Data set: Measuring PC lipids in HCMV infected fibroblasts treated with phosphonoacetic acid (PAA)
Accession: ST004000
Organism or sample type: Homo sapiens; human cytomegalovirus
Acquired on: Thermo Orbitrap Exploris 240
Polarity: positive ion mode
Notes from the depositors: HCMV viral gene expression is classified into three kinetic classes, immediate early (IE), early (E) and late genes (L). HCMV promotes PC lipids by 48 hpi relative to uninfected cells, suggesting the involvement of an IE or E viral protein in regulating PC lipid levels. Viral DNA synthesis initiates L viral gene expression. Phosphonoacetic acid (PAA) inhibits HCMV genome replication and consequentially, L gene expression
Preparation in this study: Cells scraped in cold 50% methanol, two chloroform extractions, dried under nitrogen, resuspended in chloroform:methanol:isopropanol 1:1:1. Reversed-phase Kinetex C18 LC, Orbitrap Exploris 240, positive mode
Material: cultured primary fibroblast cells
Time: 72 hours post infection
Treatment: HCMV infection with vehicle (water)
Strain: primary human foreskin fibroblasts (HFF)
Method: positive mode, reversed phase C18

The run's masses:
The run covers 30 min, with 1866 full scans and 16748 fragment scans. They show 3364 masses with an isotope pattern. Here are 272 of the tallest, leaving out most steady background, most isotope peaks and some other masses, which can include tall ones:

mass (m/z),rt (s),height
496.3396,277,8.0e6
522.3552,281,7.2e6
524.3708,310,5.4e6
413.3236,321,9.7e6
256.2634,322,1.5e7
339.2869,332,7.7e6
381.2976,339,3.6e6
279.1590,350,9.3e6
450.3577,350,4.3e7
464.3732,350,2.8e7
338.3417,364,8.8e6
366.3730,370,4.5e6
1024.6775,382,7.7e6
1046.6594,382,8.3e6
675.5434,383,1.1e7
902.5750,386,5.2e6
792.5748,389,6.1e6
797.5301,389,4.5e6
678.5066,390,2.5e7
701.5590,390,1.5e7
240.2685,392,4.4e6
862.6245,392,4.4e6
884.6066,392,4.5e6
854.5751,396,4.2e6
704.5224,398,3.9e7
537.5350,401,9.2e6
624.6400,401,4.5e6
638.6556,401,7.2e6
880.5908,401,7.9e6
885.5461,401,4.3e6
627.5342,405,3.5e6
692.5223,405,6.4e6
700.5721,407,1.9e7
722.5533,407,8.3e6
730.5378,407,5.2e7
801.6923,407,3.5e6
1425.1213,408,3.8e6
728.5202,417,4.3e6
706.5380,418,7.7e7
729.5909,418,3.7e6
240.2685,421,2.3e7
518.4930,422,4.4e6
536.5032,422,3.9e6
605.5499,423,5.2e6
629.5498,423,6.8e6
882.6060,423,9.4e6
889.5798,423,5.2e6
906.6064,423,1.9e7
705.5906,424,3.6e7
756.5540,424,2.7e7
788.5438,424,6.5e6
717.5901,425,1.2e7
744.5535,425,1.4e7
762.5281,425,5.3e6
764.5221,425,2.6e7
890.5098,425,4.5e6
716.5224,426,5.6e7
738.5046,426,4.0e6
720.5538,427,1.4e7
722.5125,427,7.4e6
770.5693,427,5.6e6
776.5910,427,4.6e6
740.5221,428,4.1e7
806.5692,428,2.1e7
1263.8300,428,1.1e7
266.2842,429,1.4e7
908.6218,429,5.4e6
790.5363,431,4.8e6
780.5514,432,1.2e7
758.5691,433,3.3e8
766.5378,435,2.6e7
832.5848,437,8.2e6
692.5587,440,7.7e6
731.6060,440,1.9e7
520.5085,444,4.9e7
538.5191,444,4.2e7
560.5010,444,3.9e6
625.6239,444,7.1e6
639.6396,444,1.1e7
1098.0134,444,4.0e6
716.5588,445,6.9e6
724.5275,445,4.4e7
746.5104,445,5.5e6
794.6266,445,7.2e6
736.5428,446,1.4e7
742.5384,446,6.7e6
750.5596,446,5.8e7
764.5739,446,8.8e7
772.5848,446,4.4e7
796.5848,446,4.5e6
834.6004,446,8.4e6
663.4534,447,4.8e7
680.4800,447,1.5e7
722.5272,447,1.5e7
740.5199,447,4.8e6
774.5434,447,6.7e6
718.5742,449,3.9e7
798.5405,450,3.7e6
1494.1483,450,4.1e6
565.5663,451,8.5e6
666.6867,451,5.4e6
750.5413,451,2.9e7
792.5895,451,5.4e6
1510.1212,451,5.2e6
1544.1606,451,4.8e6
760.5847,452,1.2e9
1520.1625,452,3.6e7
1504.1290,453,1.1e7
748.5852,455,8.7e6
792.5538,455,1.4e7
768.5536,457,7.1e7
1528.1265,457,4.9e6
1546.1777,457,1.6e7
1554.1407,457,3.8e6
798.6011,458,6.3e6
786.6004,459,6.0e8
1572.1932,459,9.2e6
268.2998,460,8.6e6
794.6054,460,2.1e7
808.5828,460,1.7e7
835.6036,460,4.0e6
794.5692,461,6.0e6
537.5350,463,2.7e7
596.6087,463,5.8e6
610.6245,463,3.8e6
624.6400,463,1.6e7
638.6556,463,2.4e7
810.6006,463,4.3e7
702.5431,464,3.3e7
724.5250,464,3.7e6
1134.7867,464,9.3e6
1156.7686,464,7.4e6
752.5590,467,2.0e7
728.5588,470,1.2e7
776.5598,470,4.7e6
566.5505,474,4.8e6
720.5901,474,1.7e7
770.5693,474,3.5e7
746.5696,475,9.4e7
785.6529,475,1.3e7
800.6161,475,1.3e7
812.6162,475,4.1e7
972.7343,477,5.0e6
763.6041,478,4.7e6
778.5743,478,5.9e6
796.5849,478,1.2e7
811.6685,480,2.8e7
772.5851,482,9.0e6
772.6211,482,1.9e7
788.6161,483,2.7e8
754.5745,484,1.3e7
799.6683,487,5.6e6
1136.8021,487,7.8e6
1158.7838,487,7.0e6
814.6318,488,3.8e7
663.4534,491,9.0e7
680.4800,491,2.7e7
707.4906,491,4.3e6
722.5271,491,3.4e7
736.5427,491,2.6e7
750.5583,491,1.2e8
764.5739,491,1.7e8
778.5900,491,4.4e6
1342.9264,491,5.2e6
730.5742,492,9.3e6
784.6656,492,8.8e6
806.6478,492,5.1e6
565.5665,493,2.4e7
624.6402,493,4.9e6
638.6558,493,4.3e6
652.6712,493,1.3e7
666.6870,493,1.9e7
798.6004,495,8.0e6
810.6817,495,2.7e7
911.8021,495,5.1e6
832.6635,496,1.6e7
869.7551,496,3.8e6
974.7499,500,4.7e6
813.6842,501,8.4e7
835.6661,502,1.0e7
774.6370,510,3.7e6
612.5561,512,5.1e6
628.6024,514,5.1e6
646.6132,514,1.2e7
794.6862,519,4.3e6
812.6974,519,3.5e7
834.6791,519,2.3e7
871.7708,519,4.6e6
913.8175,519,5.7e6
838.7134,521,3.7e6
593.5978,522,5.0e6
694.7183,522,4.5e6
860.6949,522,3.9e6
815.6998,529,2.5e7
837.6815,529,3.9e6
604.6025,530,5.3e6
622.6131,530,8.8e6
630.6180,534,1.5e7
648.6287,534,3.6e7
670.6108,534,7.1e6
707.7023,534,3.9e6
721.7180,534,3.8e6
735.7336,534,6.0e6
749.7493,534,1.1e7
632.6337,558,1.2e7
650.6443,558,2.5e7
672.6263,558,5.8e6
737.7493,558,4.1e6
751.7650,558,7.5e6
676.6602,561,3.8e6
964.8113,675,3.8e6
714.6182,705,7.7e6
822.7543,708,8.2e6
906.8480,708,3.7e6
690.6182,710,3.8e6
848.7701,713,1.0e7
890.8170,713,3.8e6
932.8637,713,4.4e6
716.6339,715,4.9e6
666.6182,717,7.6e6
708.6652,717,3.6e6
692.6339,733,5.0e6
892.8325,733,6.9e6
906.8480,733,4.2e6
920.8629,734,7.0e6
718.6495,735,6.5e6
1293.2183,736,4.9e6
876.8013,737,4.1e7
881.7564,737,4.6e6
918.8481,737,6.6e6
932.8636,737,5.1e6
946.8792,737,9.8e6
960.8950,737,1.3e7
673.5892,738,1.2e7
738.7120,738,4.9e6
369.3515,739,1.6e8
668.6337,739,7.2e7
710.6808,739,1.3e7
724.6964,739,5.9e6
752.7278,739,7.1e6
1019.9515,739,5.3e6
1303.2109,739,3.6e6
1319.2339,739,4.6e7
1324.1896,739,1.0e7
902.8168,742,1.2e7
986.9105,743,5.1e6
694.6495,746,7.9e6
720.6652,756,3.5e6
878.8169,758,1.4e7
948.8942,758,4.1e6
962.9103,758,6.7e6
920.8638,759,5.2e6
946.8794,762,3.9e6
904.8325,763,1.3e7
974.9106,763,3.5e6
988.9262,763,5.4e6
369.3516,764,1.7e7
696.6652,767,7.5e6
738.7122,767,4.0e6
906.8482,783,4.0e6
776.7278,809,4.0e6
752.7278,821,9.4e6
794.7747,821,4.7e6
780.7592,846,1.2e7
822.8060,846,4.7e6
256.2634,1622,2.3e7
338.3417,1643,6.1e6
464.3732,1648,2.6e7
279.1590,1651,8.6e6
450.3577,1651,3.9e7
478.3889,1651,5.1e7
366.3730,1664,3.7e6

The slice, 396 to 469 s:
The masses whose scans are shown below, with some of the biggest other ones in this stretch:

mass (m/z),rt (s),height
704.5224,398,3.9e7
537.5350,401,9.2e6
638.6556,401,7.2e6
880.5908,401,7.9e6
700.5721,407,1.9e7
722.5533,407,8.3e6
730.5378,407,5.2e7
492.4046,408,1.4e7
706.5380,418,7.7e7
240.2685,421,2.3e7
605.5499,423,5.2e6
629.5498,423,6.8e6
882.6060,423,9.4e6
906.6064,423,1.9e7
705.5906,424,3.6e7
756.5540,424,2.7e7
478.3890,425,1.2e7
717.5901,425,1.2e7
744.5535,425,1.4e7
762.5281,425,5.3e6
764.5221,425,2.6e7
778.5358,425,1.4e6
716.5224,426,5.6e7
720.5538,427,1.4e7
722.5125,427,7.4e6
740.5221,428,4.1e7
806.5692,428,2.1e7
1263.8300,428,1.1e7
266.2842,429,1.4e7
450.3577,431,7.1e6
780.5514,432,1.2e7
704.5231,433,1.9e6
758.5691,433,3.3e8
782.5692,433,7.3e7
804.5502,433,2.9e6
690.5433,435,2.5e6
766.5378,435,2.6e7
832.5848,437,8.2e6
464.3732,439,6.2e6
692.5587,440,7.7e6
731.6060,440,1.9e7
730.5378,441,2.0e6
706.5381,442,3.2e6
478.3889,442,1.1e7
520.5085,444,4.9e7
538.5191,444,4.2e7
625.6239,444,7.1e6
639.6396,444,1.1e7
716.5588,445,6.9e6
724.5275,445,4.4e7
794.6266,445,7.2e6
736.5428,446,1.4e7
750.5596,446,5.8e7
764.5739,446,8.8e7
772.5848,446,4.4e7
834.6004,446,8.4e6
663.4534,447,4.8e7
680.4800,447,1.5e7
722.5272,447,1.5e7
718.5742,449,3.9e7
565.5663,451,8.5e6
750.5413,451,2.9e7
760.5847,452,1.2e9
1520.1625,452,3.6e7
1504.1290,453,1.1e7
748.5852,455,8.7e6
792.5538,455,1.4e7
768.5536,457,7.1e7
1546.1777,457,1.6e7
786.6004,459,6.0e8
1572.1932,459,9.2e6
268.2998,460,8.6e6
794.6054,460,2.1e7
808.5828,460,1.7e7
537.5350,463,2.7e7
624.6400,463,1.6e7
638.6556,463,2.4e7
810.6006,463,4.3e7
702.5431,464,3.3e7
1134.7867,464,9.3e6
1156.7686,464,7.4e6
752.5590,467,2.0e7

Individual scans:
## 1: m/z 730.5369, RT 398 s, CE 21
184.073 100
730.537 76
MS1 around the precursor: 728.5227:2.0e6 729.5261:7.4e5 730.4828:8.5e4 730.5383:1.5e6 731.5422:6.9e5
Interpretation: Ion formula C40H77NO8P+; adduct and structure open. Class: Glycerophospholipids.
Annotated peaks:
730.537 precursor
184.073 C5H15NO4P+

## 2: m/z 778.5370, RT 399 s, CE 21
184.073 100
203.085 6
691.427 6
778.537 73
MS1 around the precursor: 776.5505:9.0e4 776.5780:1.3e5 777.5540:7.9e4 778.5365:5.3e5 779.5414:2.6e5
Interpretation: Lipid: PC 36:6 (C44H76NO8P, [M+H]+). Only the total of carbons and double bonds is known.
Annotated peaks:
778.537 precursor
203.085 C16H11+
184.073 C5H15NO4P+

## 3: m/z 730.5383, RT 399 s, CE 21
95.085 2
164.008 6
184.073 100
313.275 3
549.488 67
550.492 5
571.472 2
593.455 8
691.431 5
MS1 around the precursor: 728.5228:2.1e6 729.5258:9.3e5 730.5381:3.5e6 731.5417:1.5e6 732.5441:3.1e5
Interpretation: Fragments are those of a phosphatidylcholine. Mass fits PC 32:2, C40H76NO8P, as [M+H]+. Sum composition; the individual chains are not resolved.
Annotated peaks:
549.488 C35H65O4+
184.073 C5H15NO4P+

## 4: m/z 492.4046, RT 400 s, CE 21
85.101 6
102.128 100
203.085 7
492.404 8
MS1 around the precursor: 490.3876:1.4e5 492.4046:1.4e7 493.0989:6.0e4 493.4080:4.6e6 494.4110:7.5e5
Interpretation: Best ion formula, uncertain: C30H54NO4+.
Annotated peaks:
492.404 precursor
102.128 C6H16N+
85.101 C6H13+

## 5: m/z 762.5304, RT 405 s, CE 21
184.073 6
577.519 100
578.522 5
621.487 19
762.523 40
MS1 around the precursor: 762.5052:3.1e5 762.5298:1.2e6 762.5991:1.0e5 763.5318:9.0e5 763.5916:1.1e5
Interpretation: phosphatidylserine; PS 34:1; C40H76NO10P; [M+H]+.
Annotated peaks:
762.523 precursor
577.519 C37H69O4+

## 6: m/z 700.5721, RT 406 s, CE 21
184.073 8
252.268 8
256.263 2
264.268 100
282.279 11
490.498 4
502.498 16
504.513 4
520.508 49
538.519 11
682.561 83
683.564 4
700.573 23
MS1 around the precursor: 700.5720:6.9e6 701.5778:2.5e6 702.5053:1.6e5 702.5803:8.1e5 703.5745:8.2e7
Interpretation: Level 3: HexCer 18:1;O2/16:0 | C40H77NO8 | [M+H]+.
Annotated peaks:
700.573 precursor
682.561 C40H76NO7+ (loss of H2O)
538.519 C34H68NO3+
520.508 C34H66NO2+
504.513 C34H66NO+
502.498 C34H64NO+
282.279 C18H36NO+
264.268 C18H34N+
252.268 C17H34N+

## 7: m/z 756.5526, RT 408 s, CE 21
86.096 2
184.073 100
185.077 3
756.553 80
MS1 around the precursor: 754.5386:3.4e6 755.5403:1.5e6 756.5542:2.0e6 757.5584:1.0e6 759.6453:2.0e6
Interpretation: C42H79NO8P+; most likely C42H78NO8P as [M+H]+. No structure assigned. Class: Glycerophospholipids.
Annotated peaks:
756.553 precursor
184.073 C5H15NO4P+

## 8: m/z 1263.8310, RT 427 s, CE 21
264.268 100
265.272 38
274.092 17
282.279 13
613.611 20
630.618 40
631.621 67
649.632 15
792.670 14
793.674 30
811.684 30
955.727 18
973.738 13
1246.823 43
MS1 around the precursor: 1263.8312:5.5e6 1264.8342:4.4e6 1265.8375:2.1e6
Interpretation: C65H119N2O21+; most likely C65H118N2O21 as [M+H]+. No structure assigned.

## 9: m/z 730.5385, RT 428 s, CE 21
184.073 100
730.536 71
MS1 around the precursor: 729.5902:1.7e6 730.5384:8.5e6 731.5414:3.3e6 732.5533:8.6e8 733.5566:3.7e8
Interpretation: Ion formula C40H77NO8P+; adduct and structure open. Class: Glycerophospholipids.
Annotated peaks:
730.536 precursor
184.073 C5H15NO4P+

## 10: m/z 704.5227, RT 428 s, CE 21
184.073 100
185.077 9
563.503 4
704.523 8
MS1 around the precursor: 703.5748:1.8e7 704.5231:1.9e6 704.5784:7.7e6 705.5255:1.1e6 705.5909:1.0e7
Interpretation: Lipid PC 30:1 (C38H74NO8P, [M+H]+); chains and positions are not fixed.
Annotated peaks:
704.523 precursor
563.503 C36H67O4+
184.073 C5H15NO4P+

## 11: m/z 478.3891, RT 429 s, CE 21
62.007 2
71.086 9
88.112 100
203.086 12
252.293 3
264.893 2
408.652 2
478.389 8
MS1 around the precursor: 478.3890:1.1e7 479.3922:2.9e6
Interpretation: Best ion formula, uncertain: C29H52NO4+.
Annotated peaks:
478.389 precursor
88.112 C5H14N+
71.086 C5H11+

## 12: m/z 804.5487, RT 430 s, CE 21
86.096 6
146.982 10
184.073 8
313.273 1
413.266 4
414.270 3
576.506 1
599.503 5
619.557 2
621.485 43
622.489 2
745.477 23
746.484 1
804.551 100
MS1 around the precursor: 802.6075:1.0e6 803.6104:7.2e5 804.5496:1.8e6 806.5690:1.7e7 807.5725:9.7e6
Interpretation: C44H80NNaO8P+; most likely C44H80NO8P as [M+Na]+. No structure assigned. Class: Glycerophospholipids.
Annotated peaks:
804.551 precursor
745.477 C41H71NaO8P+ (loss of C3H9N)
599.503 C39H67O4+
146.982 C2H5NaO4P+
86.096 C5H12N+

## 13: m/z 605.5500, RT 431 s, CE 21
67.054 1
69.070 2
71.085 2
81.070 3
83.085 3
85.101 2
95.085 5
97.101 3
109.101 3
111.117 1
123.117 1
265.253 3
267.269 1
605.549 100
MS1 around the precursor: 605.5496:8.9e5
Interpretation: Ion formula C39H73O4+; adduct and structure open. Class: Glycerolipids.
Annotated peaks:
605.549 precursor
267.269 C18H35O+
265.253 C18H33O+
123.117 C9H15+
111.117 C8H15+
109.101 C8H13+
97.101 C7H13+
95.085 C7H11+
85.101 C6H13+
83.085 C6H11+
81.070 C6H9+
71.085 C5H11+
69.070 C5H9+
67.054 C5H7+

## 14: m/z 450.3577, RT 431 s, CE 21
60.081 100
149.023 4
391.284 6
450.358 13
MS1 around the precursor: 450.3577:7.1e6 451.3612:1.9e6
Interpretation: Ion formula C27H48NO4+; adduct and structure open.
Annotated peaks:
450.358 precursor
391.284 C24H39O4+ (loss of C3H9N)
60.081 C3H10N+

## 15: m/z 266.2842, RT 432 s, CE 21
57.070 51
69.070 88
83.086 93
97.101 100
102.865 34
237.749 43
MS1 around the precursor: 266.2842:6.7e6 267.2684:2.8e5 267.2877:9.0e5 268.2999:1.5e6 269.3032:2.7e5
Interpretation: Ion formula C18H36N+; adduct and structure open.
Annotated peaks:
97.101 C7H13+
83.086 C6H11+
69.070 C5H9+
57.070 C4H9+

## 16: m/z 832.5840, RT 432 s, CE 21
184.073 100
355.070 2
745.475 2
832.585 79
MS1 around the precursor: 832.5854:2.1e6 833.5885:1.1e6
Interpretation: C48H83NO8P+; most likely C48H82NO8P as [M+H]+. No structure assigned. Class: Glycerophospholipids.
Annotated peaks:
832.585 precursor
184.073 C5H15NO4P+

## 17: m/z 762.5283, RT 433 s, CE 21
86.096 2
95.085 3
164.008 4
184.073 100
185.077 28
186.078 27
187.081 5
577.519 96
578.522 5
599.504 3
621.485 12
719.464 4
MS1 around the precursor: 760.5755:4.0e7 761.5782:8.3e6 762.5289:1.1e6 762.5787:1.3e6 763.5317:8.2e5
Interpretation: Lipid PS 34:1 (C40H76NO10P, [M+H]+); chains and positions are not fixed.
Annotated peaks:
621.485 C34H70O7P+
577.519 C37H69O4+
184.073 C5H15NO4P+

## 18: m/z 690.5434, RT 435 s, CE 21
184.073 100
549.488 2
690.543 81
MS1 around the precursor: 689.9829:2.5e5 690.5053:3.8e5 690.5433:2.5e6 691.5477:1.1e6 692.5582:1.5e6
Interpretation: Ion formula C38H77NO7P+; adduct and structure open. Class: Glycerophospholipids.
Annotated peaks:
690.543 precursor
184.073 C5H15NO4P+

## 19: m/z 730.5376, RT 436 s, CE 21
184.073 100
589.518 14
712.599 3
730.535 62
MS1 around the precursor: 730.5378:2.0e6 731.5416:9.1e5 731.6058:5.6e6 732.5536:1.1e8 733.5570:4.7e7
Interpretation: Ion formula C40H77NO8P+; adduct and structure open. Class: Glycerophospholipids.
Annotated peaks:
730.535 precursor
589.518 C38H69O4+
184.073 C5H15NO4P+

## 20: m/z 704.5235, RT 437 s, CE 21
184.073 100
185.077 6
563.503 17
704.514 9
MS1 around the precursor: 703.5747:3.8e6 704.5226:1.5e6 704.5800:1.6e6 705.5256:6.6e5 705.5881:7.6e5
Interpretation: Ion formula C38H75NO8P+; adduct and structure open. Class: Glycerophospholipids.
Annotated peaks:
563.503 C36H67O4+
184.073 C5H15NO4P+

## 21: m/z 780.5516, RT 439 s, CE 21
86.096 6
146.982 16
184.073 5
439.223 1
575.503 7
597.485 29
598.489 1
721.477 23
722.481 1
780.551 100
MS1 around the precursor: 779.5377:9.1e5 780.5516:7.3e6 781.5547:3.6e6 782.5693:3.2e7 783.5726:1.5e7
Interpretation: C42H80NNaO8P+; most likely C42H80NO8P as [M+Na]+. No structure assigned. Class: Glycerophospholipids.
Annotated peaks:
780.551 precursor
721.477 C39H71NaO8P+ (loss of C3H9N)
575.503 C37H67O4+
146.982 C2H5NaO4P+
86.096 C5H12N+

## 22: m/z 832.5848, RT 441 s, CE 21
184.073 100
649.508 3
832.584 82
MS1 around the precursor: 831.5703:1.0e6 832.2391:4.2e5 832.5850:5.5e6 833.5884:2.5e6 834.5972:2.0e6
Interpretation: C48H83NO8P+; most likely C48H82NO8P as [M+H]+. No structure assigned. Class: Glycerophospholipids.
Annotated peaks:
832.584 precursor
184.073 C5H15NO4P+

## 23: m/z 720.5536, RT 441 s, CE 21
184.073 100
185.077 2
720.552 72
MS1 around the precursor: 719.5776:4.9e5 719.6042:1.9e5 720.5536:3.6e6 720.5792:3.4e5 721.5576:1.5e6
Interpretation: Lipid PC 31:0 (C39H78NO8P, [M+H]+); chains and positions are not fixed.
Annotated peaks:
720.552 precursor
184.073 C5H15NO4P+

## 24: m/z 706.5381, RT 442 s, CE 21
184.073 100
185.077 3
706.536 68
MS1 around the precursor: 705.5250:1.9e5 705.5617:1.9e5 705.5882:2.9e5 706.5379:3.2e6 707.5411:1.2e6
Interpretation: C38H77NO8P+; most likely C38H76NO8P as [M+H]+. No structure assigned. Class: Glycerophospholipids.
Annotated peaks:
706.536 precursor
184.073 C5H15NO4P+

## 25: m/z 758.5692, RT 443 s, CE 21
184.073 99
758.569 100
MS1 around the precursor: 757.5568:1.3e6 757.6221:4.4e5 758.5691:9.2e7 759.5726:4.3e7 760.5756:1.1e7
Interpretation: Elutes with scan 21, and the two masses fit one molecule, C42H80NO8P, as [M+Na]+ there and [M+H]+ here. So this ion is probably C42H81NO8P+.
Annotated peaks:
758.569 precursor
184.073 C5H15NO4P+

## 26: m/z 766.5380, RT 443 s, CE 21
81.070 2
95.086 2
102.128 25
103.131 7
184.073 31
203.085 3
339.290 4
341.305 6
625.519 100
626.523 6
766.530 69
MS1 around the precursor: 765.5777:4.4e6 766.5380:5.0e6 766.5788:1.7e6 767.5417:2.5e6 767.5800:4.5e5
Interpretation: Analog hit: PC 37:5 | [M+H]+ | delta -28.0313 | -C2H4. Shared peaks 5, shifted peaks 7. Likely C43H76NO8P, observed as [M+H]+. Treat the relationship as a lead only.
Annotated peaks:
766.530 precursor
625.519 C41H69O4+
341.305 C21H41O3+
339.290 C21H39O3+
184.073 C5H15NO4P+
95.086 C7H11+
81.070 C6H9+

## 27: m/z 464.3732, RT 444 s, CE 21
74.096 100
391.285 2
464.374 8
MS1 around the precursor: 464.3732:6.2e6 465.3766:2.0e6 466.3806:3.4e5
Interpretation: Best ion formula, uncertain: C28H50NO4+.
Annotated peaks:
464.374 precursor
74.096 C4H12N+

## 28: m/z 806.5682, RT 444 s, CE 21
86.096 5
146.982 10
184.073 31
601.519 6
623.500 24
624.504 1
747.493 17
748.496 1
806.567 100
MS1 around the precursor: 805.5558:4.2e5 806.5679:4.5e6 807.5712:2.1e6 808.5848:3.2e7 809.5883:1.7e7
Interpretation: Ion formula C44H82NNaO8P+; adduct and structure open. Class: Glycerophospholipids.
Annotated peaks:
806.567 precursor
747.493 C41H73NaO8P+ (loss of C3H9N)
601.519 C39H69O4+
146.982 C2H5NaO4P+
86.096 C5H12N+

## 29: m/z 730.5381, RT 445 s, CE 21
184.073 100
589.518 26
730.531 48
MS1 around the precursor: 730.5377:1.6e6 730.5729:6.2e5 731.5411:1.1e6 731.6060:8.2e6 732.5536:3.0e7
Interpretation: Ion formula C40H77NO8P+; adduct and structure open. Class: Glycerophospholipids.
Annotated peaks:
730.531 precursor
589.518 C38H69O4+
184.073 C5H15NO4P+

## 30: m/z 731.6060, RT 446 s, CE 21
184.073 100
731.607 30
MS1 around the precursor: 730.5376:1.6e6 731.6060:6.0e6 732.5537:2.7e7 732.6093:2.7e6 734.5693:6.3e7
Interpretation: Ion formula C41H84N2O6P+; adduct and structure open. Class: Sphingolipids.
Annotated peaks:
731.607 precursor
184.073 C5H15NO4P+

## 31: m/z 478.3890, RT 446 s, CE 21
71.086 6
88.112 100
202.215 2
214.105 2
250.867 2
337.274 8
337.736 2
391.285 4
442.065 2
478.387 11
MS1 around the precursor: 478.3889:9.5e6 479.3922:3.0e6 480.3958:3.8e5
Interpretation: Best ion formula, uncertain: C29H52NO4+.
Annotated peaks:
478.387 precursor
337.274 C21H37O3+
88.112 C5H14N+
71.086 C5H11+

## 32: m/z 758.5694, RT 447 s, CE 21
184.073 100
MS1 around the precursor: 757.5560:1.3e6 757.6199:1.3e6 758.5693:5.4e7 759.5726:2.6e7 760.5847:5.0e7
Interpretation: Comes out with scan 21, and the two masses fit one molecule, C42H80NO8P, as [M+Na]+ there and [M+H]+ here. That would make the ion C42H81NO8P+.
Annotated peaks:
184.073 C5H15NO4P+

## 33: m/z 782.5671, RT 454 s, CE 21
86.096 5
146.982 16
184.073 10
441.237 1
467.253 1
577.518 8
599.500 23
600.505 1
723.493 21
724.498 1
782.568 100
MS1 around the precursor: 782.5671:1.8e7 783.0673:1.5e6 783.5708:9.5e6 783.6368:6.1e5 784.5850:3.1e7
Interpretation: This mass peaks at the same time as that of scan 12, and together they fit one molecule, C44H80NO8P, as [M+Na]+ there and [M+H]+ here. From this scan alone: Lipid PC 34:1 (C42H82NO8P, [M+Na]+); chains and positions are not fixed.
Annotated peaks:
782.568 precursor
723.493 C39H73NaO8P+ (loss of C3H9N)
599.500 C37H68NaO4+
577.518 C37H69O4+
146.982 C2H5NaO4P+
86.096 C5H12N+

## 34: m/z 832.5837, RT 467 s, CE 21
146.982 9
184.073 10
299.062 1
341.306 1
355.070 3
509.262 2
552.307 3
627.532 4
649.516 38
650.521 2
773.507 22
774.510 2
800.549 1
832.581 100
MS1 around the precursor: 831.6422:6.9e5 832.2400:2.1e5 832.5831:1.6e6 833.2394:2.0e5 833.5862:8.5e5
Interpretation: C46H84NNaO8P+; most likely C46H84NO8P as [M+Na]+. No structure assigned. Class: Glycerophospholipids.
Annotated peaks:
832.581 precursor
773.507 C43H75NaO8P+ (loss of C3H9N)
627.532 C39H72NaO4+
552.307 C27H48NNaO7P+
146.982 C2H5NaO4P+

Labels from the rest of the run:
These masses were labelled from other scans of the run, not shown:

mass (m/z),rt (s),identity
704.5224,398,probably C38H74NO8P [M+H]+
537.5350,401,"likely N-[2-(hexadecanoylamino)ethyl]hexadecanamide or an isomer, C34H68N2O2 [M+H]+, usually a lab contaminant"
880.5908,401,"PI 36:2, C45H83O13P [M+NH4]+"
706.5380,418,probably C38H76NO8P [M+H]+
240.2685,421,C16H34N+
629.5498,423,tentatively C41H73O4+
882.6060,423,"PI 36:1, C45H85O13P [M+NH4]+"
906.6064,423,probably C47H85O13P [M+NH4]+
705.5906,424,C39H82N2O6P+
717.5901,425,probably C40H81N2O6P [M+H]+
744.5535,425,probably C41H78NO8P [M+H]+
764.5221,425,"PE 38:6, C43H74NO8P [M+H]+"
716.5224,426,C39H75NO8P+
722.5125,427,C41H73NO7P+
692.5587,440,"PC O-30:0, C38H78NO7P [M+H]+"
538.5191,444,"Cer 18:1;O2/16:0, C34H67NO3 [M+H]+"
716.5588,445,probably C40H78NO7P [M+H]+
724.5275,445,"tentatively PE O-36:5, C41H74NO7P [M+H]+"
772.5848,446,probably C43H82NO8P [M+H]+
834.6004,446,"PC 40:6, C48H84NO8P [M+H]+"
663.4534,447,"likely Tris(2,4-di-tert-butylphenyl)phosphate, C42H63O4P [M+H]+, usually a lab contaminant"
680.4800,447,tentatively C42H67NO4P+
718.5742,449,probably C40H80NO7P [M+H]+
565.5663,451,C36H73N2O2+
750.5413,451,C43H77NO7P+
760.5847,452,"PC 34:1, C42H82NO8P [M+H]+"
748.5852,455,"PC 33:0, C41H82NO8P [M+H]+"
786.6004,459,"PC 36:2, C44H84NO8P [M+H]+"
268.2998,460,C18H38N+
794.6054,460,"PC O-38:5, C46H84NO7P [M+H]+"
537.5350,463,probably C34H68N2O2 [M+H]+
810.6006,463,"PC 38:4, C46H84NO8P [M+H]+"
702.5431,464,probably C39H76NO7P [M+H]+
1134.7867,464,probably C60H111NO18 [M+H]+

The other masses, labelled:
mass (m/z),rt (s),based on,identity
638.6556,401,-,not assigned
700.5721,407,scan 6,"HexCer 18:1;O2/16:0, C40H77NO8 [M+H]+"
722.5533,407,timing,probably [M+Na]+ of the molecule that gives 700.5721 (HexCer 18:1;O2/16:0)
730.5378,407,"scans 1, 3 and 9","PC 32:2, C40H76NO8P [M+H]+"
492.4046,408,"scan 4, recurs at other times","tentatively C30H54NO4+ (perhaps background, or a peak's tail)"
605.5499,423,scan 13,C39H73O4+
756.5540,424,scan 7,probably C42H78NO8P [M+H]+
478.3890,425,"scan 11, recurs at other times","tentatively C29H52NO4+ (perhaps background, or a peak's tail)"
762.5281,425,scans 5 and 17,"PS 34:1, C40H76NO10P [M+H]+"
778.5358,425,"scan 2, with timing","PC 36:6, C44H76NO8P [M+H]+, though it may just be [M+Na]+ of the molecule that gives 756.5540 (C42H78NO8P)"
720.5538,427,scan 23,"PC 31:0, C39H78NO8P [M+H]+"
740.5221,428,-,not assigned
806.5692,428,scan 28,C44H82NNaO8P+
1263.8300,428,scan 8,probably C65H118N2O21 [M+H]+
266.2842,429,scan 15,C18H36N+
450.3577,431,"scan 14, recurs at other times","C27H48NO4+ (perhaps background, or a peak's tail)"
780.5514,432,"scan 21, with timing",probably [M+Na]+ of the molecule that gives 758.5691 (C42H80NO8P)
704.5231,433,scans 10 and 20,"PC 30:1, C38H74NO8P [M+H]+"
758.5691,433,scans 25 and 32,probably C42H80NO8P [M+H]+
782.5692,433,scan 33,"PC 34:1, C42H82NO8P [M+Na]+"
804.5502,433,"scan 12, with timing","probably C44H80NO8P [M+Na]+, though it may just be [M+2Na-H]+ of the molecule that gives 782.5692 (PC 34:1)"
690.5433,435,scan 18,C38H77NO7P+
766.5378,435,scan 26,probably C43H76NO8P [M+H]+
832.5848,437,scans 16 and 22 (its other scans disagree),probably C48H82NO8P [M+H]+
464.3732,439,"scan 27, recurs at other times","tentatively C28H50NO4+ (perhaps background, or a peak's tail)"
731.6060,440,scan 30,C41H84N2O6P+
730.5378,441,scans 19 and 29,C40H77NO8P+
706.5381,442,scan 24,probably C38H76NO8P [M+H]+
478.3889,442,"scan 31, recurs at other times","tentatively C29H52NO4+ (perhaps background, or a peak's tail)"
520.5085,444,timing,probably [M+H-H2O]+ of the molecule that gives 538.5191 (Cer 18:1;O2/16:0)
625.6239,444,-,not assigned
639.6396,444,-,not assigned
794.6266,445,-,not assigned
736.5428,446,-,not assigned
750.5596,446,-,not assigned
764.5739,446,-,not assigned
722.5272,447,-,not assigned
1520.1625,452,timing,probably [2M+H]+ of the molecule that gives 760.5847 (PC 34:1)
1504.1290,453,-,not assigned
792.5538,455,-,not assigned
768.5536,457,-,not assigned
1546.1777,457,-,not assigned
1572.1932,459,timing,probably [2M+H]+ of the molecule that gives 786.6004 (PC 36:2)
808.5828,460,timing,probably [M+Na]+ of the molecule that gives 786.6004 (PC 36:2)
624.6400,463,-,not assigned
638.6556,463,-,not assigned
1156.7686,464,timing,probably [M+Na]+ of the molecule that gives 1134.7867 (C60H111NO18)
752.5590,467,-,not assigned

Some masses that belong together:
- At 407 s, 2 masses probably come from one molecule, HexCer 18:1;O2/16:0 (C40H77NO8): 700.5721 [M+H]+ and 722.5533 [M+Na]+.
- At 433 s, 2 masses probably come from one molecule, C42H80NO8P: 758.5691 [M+H]+ and 780.5514 [M+Na]+.
- At 444 s, 2 masses probably come from one molecule, Cer 18:1;O2/16:0 (C34H67NO3): 538.5191 [M+H]+ and 520.5085 [M+H-H2O]+.
- At 452 s, 2 masses probably come from one molecule, PC 34:1 (C42H82NO8P): 760.5847 [M+H]+ and 1520.1625 [2M+H]+.
- At 459 s, 3 masses probably come from one molecule, PC 36:2 (C44H84NO8P): 786.6004 [M+H]+, 808.5828 [M+Na]+ and 1572.1932 [2M+H]+.
- At 464 s, 2 masses probably come from one molecule, C60H111NO18: 1134.7867 [M+H]+ and 1156.7686 [M+Na]+.